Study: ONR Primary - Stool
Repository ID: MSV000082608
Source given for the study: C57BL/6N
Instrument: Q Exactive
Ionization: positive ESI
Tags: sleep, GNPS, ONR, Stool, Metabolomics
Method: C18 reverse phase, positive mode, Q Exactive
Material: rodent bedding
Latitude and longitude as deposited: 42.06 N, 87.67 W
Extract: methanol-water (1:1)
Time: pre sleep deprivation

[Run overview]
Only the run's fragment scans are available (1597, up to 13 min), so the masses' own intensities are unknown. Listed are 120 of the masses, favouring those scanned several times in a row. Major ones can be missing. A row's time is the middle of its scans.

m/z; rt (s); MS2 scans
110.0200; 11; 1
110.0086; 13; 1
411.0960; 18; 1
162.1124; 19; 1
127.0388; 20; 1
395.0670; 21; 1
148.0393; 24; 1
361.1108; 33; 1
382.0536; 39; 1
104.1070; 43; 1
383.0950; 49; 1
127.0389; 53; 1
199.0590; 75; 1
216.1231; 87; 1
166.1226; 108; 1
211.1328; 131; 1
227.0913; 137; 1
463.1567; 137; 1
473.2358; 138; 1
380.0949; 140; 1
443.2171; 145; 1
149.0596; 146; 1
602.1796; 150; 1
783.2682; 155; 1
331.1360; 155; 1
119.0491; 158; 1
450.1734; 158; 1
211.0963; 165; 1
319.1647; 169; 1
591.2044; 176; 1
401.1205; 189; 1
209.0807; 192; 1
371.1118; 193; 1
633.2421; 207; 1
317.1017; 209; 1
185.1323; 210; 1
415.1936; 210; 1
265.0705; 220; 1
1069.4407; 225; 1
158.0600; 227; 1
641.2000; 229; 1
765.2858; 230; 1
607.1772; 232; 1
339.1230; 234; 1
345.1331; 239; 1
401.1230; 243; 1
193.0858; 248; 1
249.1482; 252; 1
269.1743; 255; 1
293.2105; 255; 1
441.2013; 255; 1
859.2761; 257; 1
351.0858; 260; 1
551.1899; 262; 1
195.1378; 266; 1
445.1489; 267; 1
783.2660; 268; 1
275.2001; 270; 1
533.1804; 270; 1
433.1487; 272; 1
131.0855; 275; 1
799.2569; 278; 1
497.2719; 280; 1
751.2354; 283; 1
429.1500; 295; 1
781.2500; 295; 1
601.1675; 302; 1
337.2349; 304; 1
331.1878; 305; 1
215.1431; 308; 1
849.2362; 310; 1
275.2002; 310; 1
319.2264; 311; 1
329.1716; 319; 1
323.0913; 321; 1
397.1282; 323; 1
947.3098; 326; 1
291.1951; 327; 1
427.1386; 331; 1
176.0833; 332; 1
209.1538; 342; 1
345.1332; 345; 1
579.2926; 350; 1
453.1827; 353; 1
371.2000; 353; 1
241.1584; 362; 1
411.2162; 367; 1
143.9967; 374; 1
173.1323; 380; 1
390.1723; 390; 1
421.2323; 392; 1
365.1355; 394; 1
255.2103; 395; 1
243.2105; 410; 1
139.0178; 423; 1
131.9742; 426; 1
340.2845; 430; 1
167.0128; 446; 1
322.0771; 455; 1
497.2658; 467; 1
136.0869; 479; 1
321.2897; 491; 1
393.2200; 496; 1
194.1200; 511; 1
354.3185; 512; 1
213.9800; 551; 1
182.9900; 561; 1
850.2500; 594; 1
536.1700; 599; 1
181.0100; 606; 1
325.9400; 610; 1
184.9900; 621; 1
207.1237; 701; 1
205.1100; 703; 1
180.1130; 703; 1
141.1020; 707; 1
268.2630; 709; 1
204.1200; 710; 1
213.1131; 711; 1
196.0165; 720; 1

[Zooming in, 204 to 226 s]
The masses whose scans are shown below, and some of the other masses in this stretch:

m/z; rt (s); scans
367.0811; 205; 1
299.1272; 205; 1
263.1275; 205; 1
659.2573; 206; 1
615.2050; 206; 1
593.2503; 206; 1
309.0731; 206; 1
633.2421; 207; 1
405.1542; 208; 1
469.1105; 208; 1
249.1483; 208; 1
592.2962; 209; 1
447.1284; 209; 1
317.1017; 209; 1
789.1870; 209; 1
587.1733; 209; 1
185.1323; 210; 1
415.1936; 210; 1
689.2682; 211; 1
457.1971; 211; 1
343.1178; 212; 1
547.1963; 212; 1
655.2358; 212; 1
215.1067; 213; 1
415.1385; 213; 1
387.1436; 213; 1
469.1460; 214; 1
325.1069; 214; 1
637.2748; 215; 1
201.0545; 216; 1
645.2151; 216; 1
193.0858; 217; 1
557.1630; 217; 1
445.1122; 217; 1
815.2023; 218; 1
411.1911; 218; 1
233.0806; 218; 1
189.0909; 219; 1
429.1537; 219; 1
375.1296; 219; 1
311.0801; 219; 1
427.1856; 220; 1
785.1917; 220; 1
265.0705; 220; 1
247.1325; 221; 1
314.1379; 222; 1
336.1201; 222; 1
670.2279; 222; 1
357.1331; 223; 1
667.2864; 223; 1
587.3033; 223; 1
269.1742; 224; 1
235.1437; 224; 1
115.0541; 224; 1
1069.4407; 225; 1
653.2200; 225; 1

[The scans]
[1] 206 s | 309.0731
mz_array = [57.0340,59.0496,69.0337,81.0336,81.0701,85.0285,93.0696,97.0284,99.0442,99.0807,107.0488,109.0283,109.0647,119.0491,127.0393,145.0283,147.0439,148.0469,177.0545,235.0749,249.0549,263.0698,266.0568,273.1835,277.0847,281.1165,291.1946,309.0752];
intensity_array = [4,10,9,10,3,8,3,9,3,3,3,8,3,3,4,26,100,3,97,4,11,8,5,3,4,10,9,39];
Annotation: Best ion formula, uncertain: C16H14NaO5+. Another ion of the same compound would help confirm this.
Fragment ions:
59.0496 C3H7O+
69.0337 C4H5O+
81.0336 C5H5O+
85.0285 C4H5O2+
97.0284 C5H5O2+
109.0283 C6H5O2+
145.0283 C9H5O2+
147.0439 C9H7O2+
177.0545 C10H9O3+
249.0549 C16H9O3+
309.0752 C16H14NaO5+ (precursor)

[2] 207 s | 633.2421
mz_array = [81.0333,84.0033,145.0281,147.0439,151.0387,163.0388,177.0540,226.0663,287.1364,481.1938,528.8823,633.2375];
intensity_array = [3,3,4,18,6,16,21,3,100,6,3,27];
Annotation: Tentative formulas, best first: C26H41N4O12S+ 0.13.

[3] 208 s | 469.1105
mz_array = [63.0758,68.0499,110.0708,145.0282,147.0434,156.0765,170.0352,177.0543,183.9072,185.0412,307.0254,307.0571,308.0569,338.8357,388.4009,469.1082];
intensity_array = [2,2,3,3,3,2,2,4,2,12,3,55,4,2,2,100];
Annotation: Best ion formula, uncertain: C22H22NaO10+.
Fragment ions:
145.0282 C9H5O2+
147.0434 C9H7O2+
177.0543 C10H9O3+
185.0412 C6H10NaO5+
307.0571 C16H12NaO5+
469.1082 C22H22NaO10+ (precursor)

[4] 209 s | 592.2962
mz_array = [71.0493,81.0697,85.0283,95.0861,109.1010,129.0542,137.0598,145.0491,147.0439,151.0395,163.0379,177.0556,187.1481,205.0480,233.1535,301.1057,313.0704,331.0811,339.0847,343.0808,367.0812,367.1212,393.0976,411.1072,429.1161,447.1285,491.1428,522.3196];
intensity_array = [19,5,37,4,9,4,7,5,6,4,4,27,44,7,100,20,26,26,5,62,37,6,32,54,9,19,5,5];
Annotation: Likely formula C27H42O13 ([M+NH4]+, ion C27H46NO13+).

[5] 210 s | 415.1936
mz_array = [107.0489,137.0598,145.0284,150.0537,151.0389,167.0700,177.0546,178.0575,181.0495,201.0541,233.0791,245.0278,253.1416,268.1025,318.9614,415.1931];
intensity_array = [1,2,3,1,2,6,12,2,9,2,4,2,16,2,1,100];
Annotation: Neutral losses: C6H10O5 to 253.1416. Small ions: 137.0598 C8H9O2+, 107.0489 C7H7O+.

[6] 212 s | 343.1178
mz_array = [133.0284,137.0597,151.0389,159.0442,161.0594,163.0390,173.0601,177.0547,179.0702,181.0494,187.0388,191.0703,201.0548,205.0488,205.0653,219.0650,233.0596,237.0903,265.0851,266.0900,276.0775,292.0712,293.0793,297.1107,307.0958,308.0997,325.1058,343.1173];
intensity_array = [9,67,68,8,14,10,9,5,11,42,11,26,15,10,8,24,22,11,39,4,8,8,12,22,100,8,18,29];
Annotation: The ion is C19H19O6+.
Fragment ions:
133.0284 C8H5O2+
137.0597 C8H9O2+
151.0389 C8H7O3+
159.0442 C10H7O2+
161.0594 C10H9O2+
163.0390 C9H7O3+
173.0601 C11H9O2+
177.0547 C10H9O3+
179.0702 C10H11O3+
181.0494 C9H9O4+
187.0388 C11H7O3+
191.0703 C11H11O3+
201.0548 C12H9O3+
205.0488 C11H9O4+
205.0653 C15H9O+
219.0650 C12H11O4+
233.0596 C16H9O2+
237.0903 C16H13O2+
265.0851 C17H13O3+ (C2H6O3 lost)
307.0958 C19H15O4+ (2 H2O lost)
325.1058 C19H17O5+ (H2O lost)
343.1173 C19H19O6+ (precursor)

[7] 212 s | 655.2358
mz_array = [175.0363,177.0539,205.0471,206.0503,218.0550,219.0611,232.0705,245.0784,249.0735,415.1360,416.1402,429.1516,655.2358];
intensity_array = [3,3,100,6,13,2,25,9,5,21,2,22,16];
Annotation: Likely formula C32H40O13 ([M+Na]+, ion C32H40NaO13+).
Structure candidates for C32H40O13 [M+Na]+, most likely first:
COc1cc(C(O)C(CO)Oc2c(OC)cc(C(O)C(CO)Oc3c(OC)cc(C=CCO)cc3OC)cc2OC)ccc1O (in silico), p=8%
COc1cc(C(O)C(CO)Oc2c(OC)cc(C=CCO)cc2OC)ccc1OC(CO)C(O)c1cc(OC)c(O)c(OC)c1 (in silico), p=3%
other, p=89%
Fragment ions:
205.0471 C9H10NaO4+
218.0550 C10H11NaO4+•
232.0705 C11H13NaO4+•
245.0784 C12H14NaO4+
249.0735 C11H14NaO5+
415.1360 C20H24NaO8+
429.1516 C21H26NaO8+
655.2358 C32H40NaO13+ (precursor)

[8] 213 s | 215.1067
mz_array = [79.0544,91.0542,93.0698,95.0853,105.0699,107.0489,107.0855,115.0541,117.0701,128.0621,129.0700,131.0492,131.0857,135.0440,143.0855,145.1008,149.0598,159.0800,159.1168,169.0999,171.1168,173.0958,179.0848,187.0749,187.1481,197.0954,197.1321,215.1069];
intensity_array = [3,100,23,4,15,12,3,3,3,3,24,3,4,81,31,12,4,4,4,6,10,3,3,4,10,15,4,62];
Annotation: The ion is C14H15O2+.
Fragment ions:
91.0542 C7H7+
93.0698 C7H9+
105.0699 C8H9+
107.0489 C7H7O+
129.0700 C10H9+ (C4H6O2 lost)
131.0857 C10H11+ (C4H4O2 lost)
135.0440 C8H7O2+ (C6H8 lost)
143.0855 C11H11+ (C3H4O2 lost)
145.1008 C11H13+ (C3H2O2 lost)
159.1168 C12H15+ (C2O2 lost)
171.1168 C13H15+ (CO2 lost)
187.0749 C12H11O2+ (C2H4 lost)
197.0954 C14H13O+ (H2O lost)
215.1069 C14H15O2+ (precursor)

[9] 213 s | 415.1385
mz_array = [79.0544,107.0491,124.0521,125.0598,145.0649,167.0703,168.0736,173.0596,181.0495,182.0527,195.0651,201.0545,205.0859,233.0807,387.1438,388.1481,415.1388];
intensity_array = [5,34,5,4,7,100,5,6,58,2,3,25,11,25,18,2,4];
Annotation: The ion is C22H23O8+.
Fragment ions:
79.0544 C6H7+
107.0491 C7H7O+
145.0649 C10H9O+
167.0703 C9H11O3+
173.0596 C11H9O2+
181.0495 C9H9O4+
201.0545 C12H9O3+
205.0859 C12H13O3+
233.0807 C13H13O4+
387.1438 C21H23O7+ (CO lost)
415.1388 C22H23O8+ (precursor)

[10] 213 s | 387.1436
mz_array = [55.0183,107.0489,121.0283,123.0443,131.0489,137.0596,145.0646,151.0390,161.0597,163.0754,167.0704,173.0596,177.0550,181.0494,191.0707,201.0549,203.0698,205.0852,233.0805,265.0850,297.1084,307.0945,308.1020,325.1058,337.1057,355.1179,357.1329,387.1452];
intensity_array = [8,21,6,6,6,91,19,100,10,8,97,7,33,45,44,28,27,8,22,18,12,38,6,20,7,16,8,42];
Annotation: The ion is C21H23O7+.
Fragment ions:
55.0183 C3H3O+
107.0489 C7H7O+
121.0283 C7H5O2+
123.0443 C7H7O2+
131.0489 C9H7O+
137.0596 C8H9O2+
145.0646 C10H9O+
151.0390 C8H7O3+
161.0597 C10H9O2+
163.0754 C10H11O2+
167.0704 C9H11O3+
173.0596 C11H9O2+
177.0550 C10H9O3+
181.0494 C9H9O4+
191.0707 C11H11O3+
201.0549 C12H9O3+
203.0698 C12H11O3+
205.0852 C12H13O3+
233.0805 C13H13O4+
265.0850 C17H13O3+
325.1058 C19H17O5+ (C2H6O2 lost)
337.1057 C20H17O5+
355.1179 C20H19O6+ (CH4O lost)
357.1329 C20H21O6+ (CH2O lost)
387.1452 C21H23O7+ (precursor)

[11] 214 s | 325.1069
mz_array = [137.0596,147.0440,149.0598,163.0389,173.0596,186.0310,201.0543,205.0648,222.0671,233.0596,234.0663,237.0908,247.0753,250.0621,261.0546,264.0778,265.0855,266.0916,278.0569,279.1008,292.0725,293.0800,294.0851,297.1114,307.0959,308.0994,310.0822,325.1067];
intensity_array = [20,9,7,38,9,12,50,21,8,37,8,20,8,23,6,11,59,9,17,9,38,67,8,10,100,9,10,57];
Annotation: The ion is C19H17O5+.
Fragment ions:
137.0596 C8H9O2+
147.0440 C9H7O2+
149.0598 C9H9O2+
163.0389 C9H7O3+
173.0596 C11H9O2+
186.0310 C11H6O3+•
201.0543 C12H9O3+
205.0648 C15H9O+
233.0596 C16H9O2+ (C3H8O3 lost)
237.0908 C16H13O2+ (C3H4O3 lost)
247.0753 C17H11O2+ (C2H6O3 lost)
250.0621 C16H10O3+•
261.0546 C17H9O3+
264.0778 C17H12O3+•
265.0855 C17H13O3+ (C2H4O2 lost)
278.0569 C17H10O4+•
279.1008 C18H15O3+ (CH2O2 lost)
292.0725 C18H12O4+•
293.0800 C18H13O4+ (CH4O lost)
297.1114 C18H17O4+ (CO lost)
307.0959 C19H15O4+ (H2O lost)
325.1067 C19H17O5+ (precursor)

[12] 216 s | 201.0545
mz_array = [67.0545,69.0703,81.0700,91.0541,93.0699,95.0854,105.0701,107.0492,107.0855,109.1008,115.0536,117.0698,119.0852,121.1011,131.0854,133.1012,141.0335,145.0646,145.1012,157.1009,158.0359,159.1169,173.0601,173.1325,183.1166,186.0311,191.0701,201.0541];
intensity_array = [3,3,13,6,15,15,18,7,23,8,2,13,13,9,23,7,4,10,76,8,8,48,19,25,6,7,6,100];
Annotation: Best ion formula, uncertain: C12H9O3+.

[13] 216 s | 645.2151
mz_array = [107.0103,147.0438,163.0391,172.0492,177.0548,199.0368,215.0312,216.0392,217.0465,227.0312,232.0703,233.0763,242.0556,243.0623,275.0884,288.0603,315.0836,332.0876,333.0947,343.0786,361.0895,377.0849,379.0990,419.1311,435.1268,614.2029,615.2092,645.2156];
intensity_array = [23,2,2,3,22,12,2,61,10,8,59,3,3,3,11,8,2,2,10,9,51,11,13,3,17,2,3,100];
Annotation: Likely formula C30H38O14 ([M+Na]+, ion C30H38NaO14+).
Fragment ions:
107.0103 C4H4NaO2+
177.0548 C10H9O3+
199.0368 C10H8NaO3+
216.0392 C10H9NaO4+•
217.0465 C10H10NaO4+
227.0312 C11H8NaO4+
232.0703 C11H13NaO4+•
243.0623 C12H12NaO4+
275.0884 C13H16NaO5+
288.0603 C13H13NaO6+•
333.0947 C15H18NaO7+
343.0786 C16H16NaO7+
361.0895 C16H18NaO8+
377.0849 C16H18NaO9+
379.0990 C16H20NaO9+
419.1311 C19H24NaO9+
645.2156 C30H38NaO14+ (precursor)

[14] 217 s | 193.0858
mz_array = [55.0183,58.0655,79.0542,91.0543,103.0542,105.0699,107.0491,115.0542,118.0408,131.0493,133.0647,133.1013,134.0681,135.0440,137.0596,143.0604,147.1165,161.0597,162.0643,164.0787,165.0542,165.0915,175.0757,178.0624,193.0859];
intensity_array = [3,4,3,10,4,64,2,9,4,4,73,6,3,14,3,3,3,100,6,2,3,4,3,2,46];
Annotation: Putatively Sinapyl alcohol (C11H14O4, [M+H-H2O]+): COc1cc(C=CCO)cc(OC)c1O. (Benzenoids / Phenols).
Fragment ions:
55.0183 C3H3O+
79.0542 C6H7+
91.0543 C7H7+ benzyl/tropylium
103.0542 C8H7+ (C3H6O3 lost)
105.0699 C8H9+ (C3H4O3 lost)
115.0542 C9H7+ (C2H6O3 lost)
131.0493 C9H7O+ (C2H6O2 lost)
133.0647 C9H9O+ (C2H4O2 lost)
135.0440 C8H7O2+ (C3H6O lost)
137.0596 C8H9O2+ (C3H4O lost)
161.0597 C10H9O2+ (CH4O lost)
165.0542 C9H9O3+ (C2H4 lost)
165.0915 C10H13O2+ (CO lost)
193.0859 C11H13O3+ (precursor)

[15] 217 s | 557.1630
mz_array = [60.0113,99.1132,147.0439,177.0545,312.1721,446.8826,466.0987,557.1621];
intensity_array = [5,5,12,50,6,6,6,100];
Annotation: Best ion formula, uncertain: C26H30NaO12+. A better scan would help confirm this.
Fragment ions:
147.0439 C9H7O2+
177.0545 C10H9O3+
312.1721 C20H24O3+•
557.1621 C26H30NaO12+ (precursor)

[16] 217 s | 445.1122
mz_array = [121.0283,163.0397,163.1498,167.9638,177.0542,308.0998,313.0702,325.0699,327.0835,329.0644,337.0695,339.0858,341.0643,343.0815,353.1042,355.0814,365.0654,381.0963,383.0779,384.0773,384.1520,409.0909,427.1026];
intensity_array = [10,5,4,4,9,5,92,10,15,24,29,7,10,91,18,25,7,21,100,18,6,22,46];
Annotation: Likely formula C22H20O10 ([M+H]+, ion C22H21O10+). Likely class: Flavonoids.
Fragment ions:
121.0283 C7H5O2+
163.0397 C9H7O3+
177.0542 C10H9O3+
313.0702 C17H13O6+
325.0699 C18H13O6+
329.0644 C17H13O7+
337.0695 C19H13O6+
339.0858 C19H15O6+
341.0643 C18H13O7+
343.0815 C18H15O7+
355.0814 C19H15O7+ (C3H6O3 lost)
365.0654 C20H13O7+
381.0963 C21H17O7+ (CH2O2 + H2O lost)
409.0909 C22H17O8+ (2 H2O lost)
427.1026 C22H19O9+ (H2O lost)

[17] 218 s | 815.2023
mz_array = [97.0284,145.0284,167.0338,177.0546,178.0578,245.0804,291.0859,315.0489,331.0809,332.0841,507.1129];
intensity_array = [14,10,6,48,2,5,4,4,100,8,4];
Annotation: COc1cc(-c2cc(=O)c3c(O)cc(OC4OC(C(=O)O)C(O)C(O)C4OC4OC(COC(=O)C=Cc5ccc(O)cc5)C(O)C(O)C4O)cc3o2)cc(OC)c1O or a close isomer (C38H38O20, [M+H]+). Likely class: Flavonoids.
Fragment ions:
97.0284 C5H5O2+
145.0284 C9H5O2+
167.0338 C8H7O4+
177.0546 C10H9O3+
245.0804 C14H13O4+
291.0859 C15H15O6+
331.0809 C17H15O7+

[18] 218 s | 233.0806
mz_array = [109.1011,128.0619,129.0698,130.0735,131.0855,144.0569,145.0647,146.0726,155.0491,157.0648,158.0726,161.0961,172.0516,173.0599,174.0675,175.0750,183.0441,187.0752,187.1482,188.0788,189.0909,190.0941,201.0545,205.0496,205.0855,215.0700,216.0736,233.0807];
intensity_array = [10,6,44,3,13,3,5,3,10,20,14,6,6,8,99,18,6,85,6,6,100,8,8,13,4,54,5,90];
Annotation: Likely formula C13H12O4 ([M+H]+, ion C13H13O4+).
Fragment ions:
129.0698 C10H9+
131.0855 C10H11+
145.0647 C10H9O+ (C3H4O3 lost)
155.0491 C11H7O+ (C2H6O3 lost)
157.0648 C11H9O+ (C2H4O3 lost)
158.0726 C11H10O+•
161.0961 C11H13O+ (C2O3 lost)
173.0599 C11H9O2+ (C2H4O2 lost)
174.0675 C11H10O2+•
175.0750 C11H11O2+ (C2H2O2 lost)
183.0441 C12H7O2+
187.0752 C12H11O2+ (CH2O2 lost)
189.0909 C12H13O2+ (CO2 lost)
201.0545 C12H9O3+ (CH4O lost)
205.0496 C11H9O4+ (C2H4 lost)
215.0700 C13H11O3+ (H2O lost)
233.0807 C13H13O4+ (precursor)

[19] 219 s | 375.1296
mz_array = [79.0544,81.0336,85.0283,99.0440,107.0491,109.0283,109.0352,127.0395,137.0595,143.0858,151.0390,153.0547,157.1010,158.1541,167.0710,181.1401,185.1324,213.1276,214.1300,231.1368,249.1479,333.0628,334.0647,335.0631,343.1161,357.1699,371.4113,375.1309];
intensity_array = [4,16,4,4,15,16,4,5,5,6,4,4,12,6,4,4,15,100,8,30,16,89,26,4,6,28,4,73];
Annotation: Small ions: 158.1541 C9H20NO+, 157.1010 C12H13+, 143.0858 C11H11+, 109.0283 C6H5O2+, 107.0491 C7H7O+, 81.0336 C5H5O+.

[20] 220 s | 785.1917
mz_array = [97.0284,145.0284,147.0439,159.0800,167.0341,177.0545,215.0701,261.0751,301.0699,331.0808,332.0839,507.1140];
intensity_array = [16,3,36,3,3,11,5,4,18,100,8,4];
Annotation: Likely formula C37H36O19 ([M+H]+, ion C37H37O19+). Likely class: Flavonoids.
Fragment ions:
97.0284 C5H5O2+
147.0439 C9H7O2+
177.0545 C10H9O3+
215.0701 C13H11O3+
301.0699 C16H13O6+
331.0808 C17H15O7+

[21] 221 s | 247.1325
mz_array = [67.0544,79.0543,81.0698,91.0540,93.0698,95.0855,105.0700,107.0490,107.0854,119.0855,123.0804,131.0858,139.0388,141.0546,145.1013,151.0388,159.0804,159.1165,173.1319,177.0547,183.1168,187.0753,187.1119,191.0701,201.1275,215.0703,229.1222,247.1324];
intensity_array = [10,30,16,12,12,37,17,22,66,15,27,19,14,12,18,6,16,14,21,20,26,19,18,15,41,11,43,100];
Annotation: The ion is C15H19O3+.
Fragment ions:
67.0544 C5H7+
79.0543 C6H7+
81.0698 C6H9+
91.0540 C7H7+
93.0698 C7H9+
95.0855 C7H11+
105.0700 C8H9+
107.0490 C7H7O+
107.0854 C8H11+
119.0855 C9H11+
123.0804 C8H11O+
131.0858 C10H11+
139.0388 C7H7O3+
141.0546 C7H9O3+
145.1013 C11H13+
151.0388 C8H7O3+ (C7H12 lost)
159.0804 C11H11O+ (C4H8O2 lost)
159.1165 C12H15+ (C3H4O3 lost)
173.1319 C13H17+ (C2H2O3 lost)
177.0547 C10H9O3+ (C5H10 lost)
183.1168 C14H15+ (CH2O2 + H2O lost)
187.0753 C12H11O2+ (C3H8O lost)
187.1119 C13H15O+ (C2H4O2 lost)
191.0701 C11H11O3+ (C4H8 lost)
201.1275 C14H17O+ (CH2O2 lost)
229.1222 C15H17O2+ (H2O lost)
247.1324 C15H19O3+ (precursor)

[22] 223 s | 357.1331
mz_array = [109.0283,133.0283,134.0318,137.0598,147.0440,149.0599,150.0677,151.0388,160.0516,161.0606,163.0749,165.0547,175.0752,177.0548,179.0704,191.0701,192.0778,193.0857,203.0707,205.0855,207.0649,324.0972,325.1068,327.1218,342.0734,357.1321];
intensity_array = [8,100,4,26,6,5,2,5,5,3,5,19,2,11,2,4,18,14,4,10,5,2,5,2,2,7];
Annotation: The ion is C20H21O6+.
Fragment ions:
109.0283 C6H5O2+
133.0283 C8H5O2+
137.0598 C8H9O2+
147.0440 C9H7O2+
149.0599 C9H9O2+
151.0388 C8H7O3+
163.0749 C10H11O2+
165.0547 C9H9O3+
177.0548 C10H9O3+
191.0701 C11H11O3+
192.0778 C11H12O3+•
193.0857 C11H13O3+
205.0855 C12H13O3+
207.0649 C11H11O4+
325.1068 C19H17O5+ (CH4O lost)
357.1321 C20H21O6+ (precursor)

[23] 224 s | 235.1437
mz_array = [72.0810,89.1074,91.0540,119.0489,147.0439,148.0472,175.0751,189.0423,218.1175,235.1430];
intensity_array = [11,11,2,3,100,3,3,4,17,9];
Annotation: Formula C13H18N2O2, ion [M+H]+. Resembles Coumaroyl putrescin (NCCCCNC(=O)C=Cc1ccc(O)cc1) but not peak for peak; possibly an isomer. Class: Phenylpropanoids and polyketides / Cinnamic acids and derivatives.
Fragment ions:
89.1074 C4H13N2+
91.0540 C7H7+
119.0489 C8H7O+
147.0439 C9H7O2+ (C4H12N2 lost)
218.1175 C13H16NO2+ (NH3 lost)
235.1430 C13H19N2O2+ (precursor)

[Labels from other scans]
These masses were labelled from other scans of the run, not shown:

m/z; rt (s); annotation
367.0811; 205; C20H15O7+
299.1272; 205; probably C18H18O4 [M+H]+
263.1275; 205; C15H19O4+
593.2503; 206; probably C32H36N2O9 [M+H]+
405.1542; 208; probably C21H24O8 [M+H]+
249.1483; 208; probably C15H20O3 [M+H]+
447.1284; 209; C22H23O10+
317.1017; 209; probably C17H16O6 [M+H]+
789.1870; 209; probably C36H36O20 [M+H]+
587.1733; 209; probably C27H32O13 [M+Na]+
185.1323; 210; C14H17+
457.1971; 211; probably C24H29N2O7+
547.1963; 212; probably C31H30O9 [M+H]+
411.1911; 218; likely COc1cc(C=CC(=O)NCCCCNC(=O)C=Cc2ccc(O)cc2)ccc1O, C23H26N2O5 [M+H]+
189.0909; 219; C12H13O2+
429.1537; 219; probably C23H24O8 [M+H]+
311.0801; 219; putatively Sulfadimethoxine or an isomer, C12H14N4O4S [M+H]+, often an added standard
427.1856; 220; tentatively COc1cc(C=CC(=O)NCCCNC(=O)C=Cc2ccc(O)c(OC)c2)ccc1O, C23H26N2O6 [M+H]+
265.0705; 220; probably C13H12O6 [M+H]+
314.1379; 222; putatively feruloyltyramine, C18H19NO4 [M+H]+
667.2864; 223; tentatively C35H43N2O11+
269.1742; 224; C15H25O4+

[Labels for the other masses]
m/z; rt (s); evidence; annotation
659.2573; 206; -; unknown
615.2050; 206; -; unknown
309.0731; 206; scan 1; tentatively C16H14NaO5+
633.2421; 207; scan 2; unknown
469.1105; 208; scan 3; tentatively C22H22NaO10+
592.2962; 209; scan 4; probably C27H42O13 [M+NH4]+
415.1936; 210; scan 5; unknown
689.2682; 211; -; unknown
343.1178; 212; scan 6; C19H19O6+
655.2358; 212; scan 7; probably C32H40O13 [M+Na]+
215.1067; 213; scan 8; C14H15O2+
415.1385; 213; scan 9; C22H23O8+
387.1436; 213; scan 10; C21H23O7+
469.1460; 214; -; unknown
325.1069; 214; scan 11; C19H17O5+
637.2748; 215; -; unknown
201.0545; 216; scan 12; tentatively C12H9O3+
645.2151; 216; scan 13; probably C30H38O14 [M+Na]+
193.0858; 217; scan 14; putatively Sinapyl alcohol, C11H14O4 [M+H-H2O]+
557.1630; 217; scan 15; tentatively C26H30NaO12+
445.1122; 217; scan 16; probably C22H20O10 [M+H]+
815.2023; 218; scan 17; COc1cc(-c2cc(=O)c3c(O)cc(OC4OC(C(=O)O)C(O)C(O)C4OC4OC(COC(=O)C=Cc5ccc(O)cc5)C(O)C(O)C4O)cc3o2)cc(OC)c1O or an isomer, C38H38O20 [M+H]+
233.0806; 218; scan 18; probably C13H12O4 [M+H]+
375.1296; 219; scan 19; unknown
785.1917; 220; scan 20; probably C37H36O19 [M+H]+
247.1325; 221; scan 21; C15H19O3+
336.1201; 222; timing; probably [M+Na]+ of the molecule that gives 314.1379 (putatively feruloyltyramine)
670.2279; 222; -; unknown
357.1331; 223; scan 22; C20H21O6+
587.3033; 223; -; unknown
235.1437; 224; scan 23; tentatively Coumaroyl putrescin or an isomer, C13H18N2O2 [M+H]+
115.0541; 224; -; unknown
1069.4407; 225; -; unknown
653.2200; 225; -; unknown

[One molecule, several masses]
- At 222 s, 2 masses probably come from one molecule, putatively feruloyltyramine (C18H19NO4): 314.1379 [M+H]+ and 336.1201 [M+Na]+.